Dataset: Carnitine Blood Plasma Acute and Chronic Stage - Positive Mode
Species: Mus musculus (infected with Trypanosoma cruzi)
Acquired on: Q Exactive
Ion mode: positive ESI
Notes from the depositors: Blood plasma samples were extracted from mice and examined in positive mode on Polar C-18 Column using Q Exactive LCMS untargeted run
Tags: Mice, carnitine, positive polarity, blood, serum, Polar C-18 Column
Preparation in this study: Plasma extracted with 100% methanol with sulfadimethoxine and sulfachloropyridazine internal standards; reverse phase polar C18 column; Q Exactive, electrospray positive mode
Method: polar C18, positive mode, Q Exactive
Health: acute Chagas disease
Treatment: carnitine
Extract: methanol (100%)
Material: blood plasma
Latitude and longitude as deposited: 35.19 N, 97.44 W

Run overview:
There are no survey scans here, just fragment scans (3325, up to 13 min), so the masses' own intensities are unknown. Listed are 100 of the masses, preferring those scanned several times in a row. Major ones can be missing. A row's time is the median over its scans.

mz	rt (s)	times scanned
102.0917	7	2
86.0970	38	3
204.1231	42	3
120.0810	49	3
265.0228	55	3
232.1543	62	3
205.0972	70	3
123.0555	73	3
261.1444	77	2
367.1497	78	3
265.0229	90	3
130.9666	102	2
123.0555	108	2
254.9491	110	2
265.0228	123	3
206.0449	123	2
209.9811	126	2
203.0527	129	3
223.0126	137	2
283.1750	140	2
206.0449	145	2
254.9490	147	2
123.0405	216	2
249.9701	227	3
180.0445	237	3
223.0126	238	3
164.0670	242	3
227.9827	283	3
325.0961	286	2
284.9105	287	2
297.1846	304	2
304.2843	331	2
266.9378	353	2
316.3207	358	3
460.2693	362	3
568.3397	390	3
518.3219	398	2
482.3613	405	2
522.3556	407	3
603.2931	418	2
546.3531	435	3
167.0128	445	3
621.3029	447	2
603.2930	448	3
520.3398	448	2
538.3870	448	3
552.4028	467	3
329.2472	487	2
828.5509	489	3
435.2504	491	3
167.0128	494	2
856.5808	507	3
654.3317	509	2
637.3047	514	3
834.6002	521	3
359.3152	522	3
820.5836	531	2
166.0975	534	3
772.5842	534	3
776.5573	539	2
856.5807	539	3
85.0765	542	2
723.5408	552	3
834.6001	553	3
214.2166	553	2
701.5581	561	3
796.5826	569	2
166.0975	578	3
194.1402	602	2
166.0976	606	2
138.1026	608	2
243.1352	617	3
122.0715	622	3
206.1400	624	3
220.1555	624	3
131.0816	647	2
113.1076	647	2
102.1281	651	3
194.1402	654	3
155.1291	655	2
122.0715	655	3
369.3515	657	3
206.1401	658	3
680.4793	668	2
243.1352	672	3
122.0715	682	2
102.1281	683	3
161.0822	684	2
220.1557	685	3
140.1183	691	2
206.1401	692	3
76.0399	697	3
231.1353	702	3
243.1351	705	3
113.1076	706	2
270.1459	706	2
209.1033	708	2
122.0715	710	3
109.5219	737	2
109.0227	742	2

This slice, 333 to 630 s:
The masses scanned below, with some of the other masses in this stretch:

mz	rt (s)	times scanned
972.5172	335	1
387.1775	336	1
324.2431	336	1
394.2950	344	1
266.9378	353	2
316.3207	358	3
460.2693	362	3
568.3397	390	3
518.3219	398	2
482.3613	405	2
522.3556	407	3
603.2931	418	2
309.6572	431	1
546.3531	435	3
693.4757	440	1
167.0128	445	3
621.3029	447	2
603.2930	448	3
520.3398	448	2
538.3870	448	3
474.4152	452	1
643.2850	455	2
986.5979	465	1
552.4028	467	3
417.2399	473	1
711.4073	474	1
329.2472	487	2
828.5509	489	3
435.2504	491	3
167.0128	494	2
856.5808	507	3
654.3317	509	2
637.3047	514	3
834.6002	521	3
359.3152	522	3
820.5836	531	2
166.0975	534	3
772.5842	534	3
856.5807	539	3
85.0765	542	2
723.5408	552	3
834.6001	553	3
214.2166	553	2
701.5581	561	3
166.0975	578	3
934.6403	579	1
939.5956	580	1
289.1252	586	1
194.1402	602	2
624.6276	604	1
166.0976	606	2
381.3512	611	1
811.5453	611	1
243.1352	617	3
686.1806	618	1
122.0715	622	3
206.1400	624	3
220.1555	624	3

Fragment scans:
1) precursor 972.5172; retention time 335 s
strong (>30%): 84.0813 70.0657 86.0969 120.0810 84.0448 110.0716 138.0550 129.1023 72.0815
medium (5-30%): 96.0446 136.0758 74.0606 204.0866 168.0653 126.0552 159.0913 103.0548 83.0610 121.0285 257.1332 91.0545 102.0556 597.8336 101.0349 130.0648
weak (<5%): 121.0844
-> Low-mass fragments fit 120.0810 C8H10N+, 86.0969 C5H12N+, 84.0813 C5H10N+, 84.0448 C4H6NO+, 70.0657 C4H8N+. Commonly read as 120.0810 (phenylalanine immonium), 86.0969 (leucine or isoleucine immonium), 84.0813 (lysine or pipecolate immonium), though other structures fit. No formula scored well. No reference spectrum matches.

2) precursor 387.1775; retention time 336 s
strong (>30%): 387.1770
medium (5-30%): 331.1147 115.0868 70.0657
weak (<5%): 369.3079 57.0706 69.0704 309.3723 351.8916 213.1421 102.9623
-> Mass differences fit C4H8 to 331.1147. Low-mass fragments fit 115.0868 C5H11N2O+, 70.0657 C4H8N+, 69.0704 C5H9+, 57.0706 C4H9+. Commonly read as 70.0657 (proline immonium), though other structures fit. Candidate ion formulas, none certain: C18H23N6O4+, score 0.28. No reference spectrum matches.

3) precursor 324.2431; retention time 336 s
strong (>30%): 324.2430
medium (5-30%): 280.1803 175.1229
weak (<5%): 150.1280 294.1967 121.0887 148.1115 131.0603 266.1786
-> Ion formula C21H30N3+; adduct and structure open. Likely class: Benzene and substituted derivatives.

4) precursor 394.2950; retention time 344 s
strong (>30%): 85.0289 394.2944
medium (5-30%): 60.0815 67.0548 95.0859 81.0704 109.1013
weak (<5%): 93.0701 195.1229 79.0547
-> Lipid: CAR 16:3 (C23H39NO4, [M+H]+).

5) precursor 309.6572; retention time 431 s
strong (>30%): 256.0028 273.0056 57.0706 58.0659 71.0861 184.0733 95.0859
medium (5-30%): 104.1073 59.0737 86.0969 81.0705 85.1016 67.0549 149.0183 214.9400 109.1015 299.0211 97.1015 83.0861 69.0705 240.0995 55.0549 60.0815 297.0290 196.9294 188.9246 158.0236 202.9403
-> Low-mass fragments fit 104.1073 C5H14NO+, 95.0859 C7H11+, 71.0861 C5H11+, 58.0659 C3H8N+, 57.0706 C4H9+. Commonly read as 104.1073 (choline), though other structures fit. No formula scored well. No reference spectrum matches.

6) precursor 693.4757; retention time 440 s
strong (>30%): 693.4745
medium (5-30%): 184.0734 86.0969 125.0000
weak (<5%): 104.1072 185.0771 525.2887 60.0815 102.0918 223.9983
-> Low-mass fragments fit 104.1072 C5H14NO+, 86.0969 C5H12N+, 60.0815 C3H10N+. Commonly read as 104.1072 (choline), though other structures fit. No formula scored well. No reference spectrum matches.

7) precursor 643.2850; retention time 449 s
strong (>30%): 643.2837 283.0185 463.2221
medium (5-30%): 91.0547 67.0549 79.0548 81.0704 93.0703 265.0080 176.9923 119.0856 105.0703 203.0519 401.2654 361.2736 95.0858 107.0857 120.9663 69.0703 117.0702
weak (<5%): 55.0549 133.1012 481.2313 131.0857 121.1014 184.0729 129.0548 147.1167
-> Mass differences fit C6H12O6 to 463.2221. C29H49NaO12P+; most likely C29H49O12P as [M+Na]+. No structure assigned. Likely class: Glycerophospholipids.

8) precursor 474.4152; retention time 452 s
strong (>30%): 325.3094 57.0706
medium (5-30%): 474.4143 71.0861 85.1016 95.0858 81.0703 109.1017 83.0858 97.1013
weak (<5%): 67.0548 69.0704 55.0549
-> Best ion formula, uncertain: C27H56NO5+. This ion alone may not settle the call.

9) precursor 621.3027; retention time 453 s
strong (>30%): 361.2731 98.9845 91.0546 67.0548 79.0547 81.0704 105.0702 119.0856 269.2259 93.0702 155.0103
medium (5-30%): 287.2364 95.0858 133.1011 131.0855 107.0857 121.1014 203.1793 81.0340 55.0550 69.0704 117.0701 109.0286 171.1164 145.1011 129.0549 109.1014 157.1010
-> A weak lead: LPI 20:4, C29H49O12P, [M+H]+.

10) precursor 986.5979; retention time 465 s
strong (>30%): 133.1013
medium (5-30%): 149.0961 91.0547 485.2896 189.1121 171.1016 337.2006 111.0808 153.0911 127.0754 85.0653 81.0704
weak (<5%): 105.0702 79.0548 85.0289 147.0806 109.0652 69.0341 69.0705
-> Likely CCCc1ccc(C2OC(C(O)CO)C3OC(c4ccc(CCC)cc4)OC(CCC)C3O2)cc1 (C29H40O6, [2M+NH4]+). This ion alone may not settle the call.

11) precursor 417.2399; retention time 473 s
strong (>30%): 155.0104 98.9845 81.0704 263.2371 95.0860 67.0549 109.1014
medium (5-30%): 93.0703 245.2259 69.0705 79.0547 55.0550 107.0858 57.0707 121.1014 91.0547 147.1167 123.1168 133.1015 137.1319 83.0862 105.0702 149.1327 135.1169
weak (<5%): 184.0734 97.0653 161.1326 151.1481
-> Best ion formula, uncertain: C21H38O6P+.
Structure candidates for C21H37O6P [M+H]+, most likely first:
0.43 CPA(18:2(9Z,12Z)/0:0), CCCCCC=CCC=CCCCCCCCC(=O)OCC1COP(=O)(O)O1
0.57 something else

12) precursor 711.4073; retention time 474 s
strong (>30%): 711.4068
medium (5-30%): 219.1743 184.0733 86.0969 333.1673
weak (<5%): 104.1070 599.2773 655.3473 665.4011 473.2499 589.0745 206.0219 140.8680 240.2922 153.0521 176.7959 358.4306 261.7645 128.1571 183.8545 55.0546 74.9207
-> Mass differences fit C4H8 to 655.3473. Low-mass fragments fit 104.1070 C5H14NO+, 86.0969 C5H12N+, 55.0546 C4H7+. Commonly read as 104.1070 (choline), though other structures fit. Candidate ion formulas, none certain: C36H59N2O12+, score 0.20. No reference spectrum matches.

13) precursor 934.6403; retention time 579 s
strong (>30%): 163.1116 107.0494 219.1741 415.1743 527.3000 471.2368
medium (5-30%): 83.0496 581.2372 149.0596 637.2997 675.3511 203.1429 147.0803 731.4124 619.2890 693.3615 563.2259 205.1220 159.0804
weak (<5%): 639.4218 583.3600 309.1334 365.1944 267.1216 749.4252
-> Likely CC(C)(C)c1cc(CCC(=O)OCC(CO)(COC(=O)CCc2cc(C(C)(C)C)c(O)c(C(C)(C)C)c2)COC(=O)CCc2cc(C(C)(C)C)c(O)c(C(C)(C)C)c2)cc(C(C)(C)C)c1O (C56H84O10, [M+NH4]+). Likely class: Benzene and substituted derivatives.
Structure candidates for C56H84O10 [M+NH4]+, most likely first:
0.75 CC(C)(C)c1cc(CCC(=O)OCC(CO)(COC(=O)CCc2cc(C(C)(C)C)c(O)c(C(C)(C)C)c2)COC(=O)CCc2cc(C(C)(C)C)c(O)c(C(C)(C)C)c2)cc(C(C)(C)C)c1O
0.25 something else

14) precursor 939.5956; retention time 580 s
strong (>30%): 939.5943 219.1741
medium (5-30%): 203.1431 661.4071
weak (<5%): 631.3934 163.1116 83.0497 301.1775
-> Elutes with scan 13, and the two masses fit one molecule, C56H84O10, as [M+NH4]+ there and [M+Na]+ here. Tentatively CC(C)(C)c1cc(CCC(=O)OCC(CO)(COC(=O)CCc2cc(C(C)(C)C)c(O)c(C(C)(C)C)c2)COC(=O)CCc2cc(C(C)(C)C)c(O)c(C(C)(C)C)c2)cc(C(C)(C)C)c1O (C56H84O10, [M+Na]+).
Structure candidates for C56H84O10 [M+Na]+, most likely first:
0.68 CC(C)(C)c1cc(CCC(=O)OCC(CO)(COC(=O)CCc2cc(C(C)(C)C)c(O)c(C(C)(C)C)c2)COC(=O)CCc2cc(C(C)(C)C)c(O)c(C(C)(C)C)c2)cc(C(C)(C)C)c1O
0.32 something else

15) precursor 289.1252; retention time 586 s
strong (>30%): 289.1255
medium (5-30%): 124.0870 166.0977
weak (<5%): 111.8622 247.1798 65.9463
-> No formula scored well. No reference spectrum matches.

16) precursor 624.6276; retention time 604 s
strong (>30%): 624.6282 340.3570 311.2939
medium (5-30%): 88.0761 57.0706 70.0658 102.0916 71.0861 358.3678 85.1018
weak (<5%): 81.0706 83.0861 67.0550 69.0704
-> C40H82NO3+; most likely C40H81NO3 as [M+H]+. No structure assigned. Likely class: Fatty Acyls.
Structure candidates for C40H81NO3 [M+H]+, most likely first:
0.48 2-[2-hydroxyethyl(octadecyl)amino]ethyl octadecanoate, CCCCCCCCCCCCCCCCCCN(CCO)CCOC(=O)CCCCCCCCCCCCCCCCC
0.52 something else

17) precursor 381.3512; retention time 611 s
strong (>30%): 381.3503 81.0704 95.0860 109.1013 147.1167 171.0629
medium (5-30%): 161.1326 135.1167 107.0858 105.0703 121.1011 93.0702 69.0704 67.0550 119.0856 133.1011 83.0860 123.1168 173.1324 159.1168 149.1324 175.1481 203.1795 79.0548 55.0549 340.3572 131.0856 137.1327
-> Low-mass fragments fit 161.1326 C12H17+, 147.1167 C11H15+, 109.1013 C8H13+, 95.0860 C7H11+, 81.0704 C6H9+. Candidate ion formulas, none certain: C28H45+, score 0.85. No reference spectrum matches.

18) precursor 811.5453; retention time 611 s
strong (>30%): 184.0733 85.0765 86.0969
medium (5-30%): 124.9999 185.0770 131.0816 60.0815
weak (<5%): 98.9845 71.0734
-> Low-mass fragments fit 131.0816 C5H11N2O2+, 86.0969 C5H12N+, 85.0765 C4H9N2+, 60.0815 C3H10N+. No formula scored well. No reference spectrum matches.

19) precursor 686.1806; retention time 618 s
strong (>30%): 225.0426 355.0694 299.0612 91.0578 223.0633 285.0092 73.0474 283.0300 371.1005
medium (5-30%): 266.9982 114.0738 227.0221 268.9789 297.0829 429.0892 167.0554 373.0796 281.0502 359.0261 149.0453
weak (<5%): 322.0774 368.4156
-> Likely siloxane background ion.

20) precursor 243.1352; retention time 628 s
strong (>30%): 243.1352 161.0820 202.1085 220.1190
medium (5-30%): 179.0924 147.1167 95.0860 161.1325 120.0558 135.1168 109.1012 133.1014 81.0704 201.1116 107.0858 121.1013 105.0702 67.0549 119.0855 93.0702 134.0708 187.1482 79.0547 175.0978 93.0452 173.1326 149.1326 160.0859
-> Ion formula C12H15N6+; adduct and structure open. This ion alone may not settle the call.

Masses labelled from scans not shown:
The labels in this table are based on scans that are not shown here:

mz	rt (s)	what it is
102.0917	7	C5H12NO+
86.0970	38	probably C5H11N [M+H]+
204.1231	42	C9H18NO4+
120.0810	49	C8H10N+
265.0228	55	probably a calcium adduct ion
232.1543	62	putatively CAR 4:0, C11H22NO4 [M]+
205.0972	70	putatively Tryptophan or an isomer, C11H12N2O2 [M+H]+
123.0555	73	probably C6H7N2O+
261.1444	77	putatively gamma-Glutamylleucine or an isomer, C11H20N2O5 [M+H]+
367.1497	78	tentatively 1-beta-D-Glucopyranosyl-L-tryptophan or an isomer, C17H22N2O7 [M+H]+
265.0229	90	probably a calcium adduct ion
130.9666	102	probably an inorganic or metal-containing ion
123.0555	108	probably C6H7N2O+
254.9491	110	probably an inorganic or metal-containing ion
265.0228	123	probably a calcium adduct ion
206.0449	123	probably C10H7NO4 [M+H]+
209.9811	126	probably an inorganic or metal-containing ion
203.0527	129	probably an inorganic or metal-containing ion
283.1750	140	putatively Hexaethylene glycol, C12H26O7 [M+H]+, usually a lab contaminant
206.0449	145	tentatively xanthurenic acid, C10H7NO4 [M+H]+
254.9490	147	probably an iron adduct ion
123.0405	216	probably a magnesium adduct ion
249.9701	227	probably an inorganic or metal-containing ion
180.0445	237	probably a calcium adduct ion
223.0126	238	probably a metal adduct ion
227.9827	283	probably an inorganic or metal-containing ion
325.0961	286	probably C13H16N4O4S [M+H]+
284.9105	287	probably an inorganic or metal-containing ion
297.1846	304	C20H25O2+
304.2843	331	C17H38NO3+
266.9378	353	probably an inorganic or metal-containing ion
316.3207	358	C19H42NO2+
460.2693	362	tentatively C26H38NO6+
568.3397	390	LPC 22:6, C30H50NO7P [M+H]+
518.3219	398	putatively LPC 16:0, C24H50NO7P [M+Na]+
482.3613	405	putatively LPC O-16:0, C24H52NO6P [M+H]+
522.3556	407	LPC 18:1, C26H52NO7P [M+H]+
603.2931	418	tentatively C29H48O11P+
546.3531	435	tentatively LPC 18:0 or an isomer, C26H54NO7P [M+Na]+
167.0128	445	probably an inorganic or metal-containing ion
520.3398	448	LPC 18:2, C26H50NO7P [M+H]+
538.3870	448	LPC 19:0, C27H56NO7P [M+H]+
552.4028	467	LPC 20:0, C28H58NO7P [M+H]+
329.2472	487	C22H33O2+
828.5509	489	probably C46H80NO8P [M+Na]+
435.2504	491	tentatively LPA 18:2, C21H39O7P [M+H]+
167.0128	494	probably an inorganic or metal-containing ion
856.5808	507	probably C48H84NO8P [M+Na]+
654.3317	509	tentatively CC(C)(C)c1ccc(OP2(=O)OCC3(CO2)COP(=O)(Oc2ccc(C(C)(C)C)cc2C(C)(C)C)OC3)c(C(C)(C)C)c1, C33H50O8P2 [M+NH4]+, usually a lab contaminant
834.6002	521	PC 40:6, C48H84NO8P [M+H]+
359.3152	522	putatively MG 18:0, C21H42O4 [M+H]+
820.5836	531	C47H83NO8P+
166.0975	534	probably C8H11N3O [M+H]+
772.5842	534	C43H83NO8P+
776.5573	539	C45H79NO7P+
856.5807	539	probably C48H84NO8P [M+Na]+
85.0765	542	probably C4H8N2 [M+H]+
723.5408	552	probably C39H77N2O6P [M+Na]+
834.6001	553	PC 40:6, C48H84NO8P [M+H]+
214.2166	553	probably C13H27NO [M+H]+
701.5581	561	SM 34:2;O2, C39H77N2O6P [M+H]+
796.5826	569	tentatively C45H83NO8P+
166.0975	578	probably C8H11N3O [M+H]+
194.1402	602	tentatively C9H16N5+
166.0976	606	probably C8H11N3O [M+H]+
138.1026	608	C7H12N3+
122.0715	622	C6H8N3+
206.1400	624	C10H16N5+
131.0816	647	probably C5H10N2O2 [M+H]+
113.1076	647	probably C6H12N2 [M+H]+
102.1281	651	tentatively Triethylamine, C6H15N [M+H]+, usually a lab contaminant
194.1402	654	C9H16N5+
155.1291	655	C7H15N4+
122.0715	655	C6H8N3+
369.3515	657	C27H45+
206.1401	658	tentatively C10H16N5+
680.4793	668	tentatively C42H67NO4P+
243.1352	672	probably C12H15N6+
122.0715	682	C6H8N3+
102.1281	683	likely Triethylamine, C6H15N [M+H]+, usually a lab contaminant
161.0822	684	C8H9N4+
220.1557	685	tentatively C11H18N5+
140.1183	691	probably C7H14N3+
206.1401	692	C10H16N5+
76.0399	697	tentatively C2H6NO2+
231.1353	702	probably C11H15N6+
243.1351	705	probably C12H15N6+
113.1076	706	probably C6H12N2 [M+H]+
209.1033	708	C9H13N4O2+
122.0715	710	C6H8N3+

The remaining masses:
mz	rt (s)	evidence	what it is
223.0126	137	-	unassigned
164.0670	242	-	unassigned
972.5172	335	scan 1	unassigned
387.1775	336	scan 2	unassigned
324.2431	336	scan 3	C21H30N3+
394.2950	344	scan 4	CAR 16:3, C23H39NO4 [M+H]+
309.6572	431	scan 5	unassigned
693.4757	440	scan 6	unassigned
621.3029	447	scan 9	tentatively LPI 20:4, C29H49O12P [M+H]+
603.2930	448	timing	probably [M+H-H2O]+ of the molecule that gives 621.3029 (tentatively LPI 20:4)
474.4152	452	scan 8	tentatively C27H56NO5+
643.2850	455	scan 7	probably C29H49O12P [M+Na]+
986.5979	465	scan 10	likely CCCc1ccc(C2OC(C(O)CO)C3OC(c4ccc(CCC)cc4)OC(CCC)C3O2)cc1, C29H40O6 [2M+NH4]+
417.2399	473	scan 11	tentatively C21H38O6P+
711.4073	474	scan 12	unassigned
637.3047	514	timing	probably [M+H]+ of the molecule that gives 654.3317 (C33H50O8P2), usually a lab contaminant
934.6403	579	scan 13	likely CC(C)(C)c1cc(CCC(=O)OCC(CO)(COC(=O)CCc2cc(C(C)(C)C)c(O)c(C(C)(C)C)c2)COC(=O)CCc2cc(C(C)(C)C)c(O)c(C(C)(C)C)c2)cc(C(C)(C)C)c1O, C56H84O10 [M+NH4]+, usually a lab contaminant
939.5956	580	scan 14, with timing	probably [M+Na]+ of the molecule that gives 934.6403 (C56H84O10), usually a lab contaminant
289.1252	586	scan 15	unassigned
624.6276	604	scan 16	probably C40H81NO3 [M+H]+
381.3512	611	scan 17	unassigned
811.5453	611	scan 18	unassigned
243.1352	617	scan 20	probably C12H15N6+
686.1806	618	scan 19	probably a siloxane background ion
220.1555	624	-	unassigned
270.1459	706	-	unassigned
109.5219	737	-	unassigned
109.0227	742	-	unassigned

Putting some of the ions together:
- At 447 s, 2 masses probably come from one molecule, tentatively LPI 20:4 (C29H49O12P): 621.3029 [M+H]+ and 603.2930 [M+H-H2O]+.
- At 509 s, 2 masses probably come from one molecule, tentatively CC(C)(C)c1ccc(OP2(=O)OCC3(CO2)COP(=O)(Oc2ccc(C(C)(C)C)cc2C(C)(C)C)OC3)c(C(C)(C)C)c1 (C33H50O8P2), usually a lab contaminant: 654.3317 [M+NH4]+ and 637.3047 [M+H]+.
- At 579 s, 2 masses probably come from one molecule, likely CC(C)(C)c1cc(CCC(=O)OCC(CO)(COC(=O)CCc2cc(C(C)(C)C)c(O)c(C(C)(C)C)c2)COC(=O)CCc2cc(C(C)(C)C)c(O)c(C(C)(C)C)c2)cc(C(C)(C)C)c1O (C56H84O10), usually a lab contaminant: 934.6403 [M+NH4]+ and 939.5956 [M+Na]+.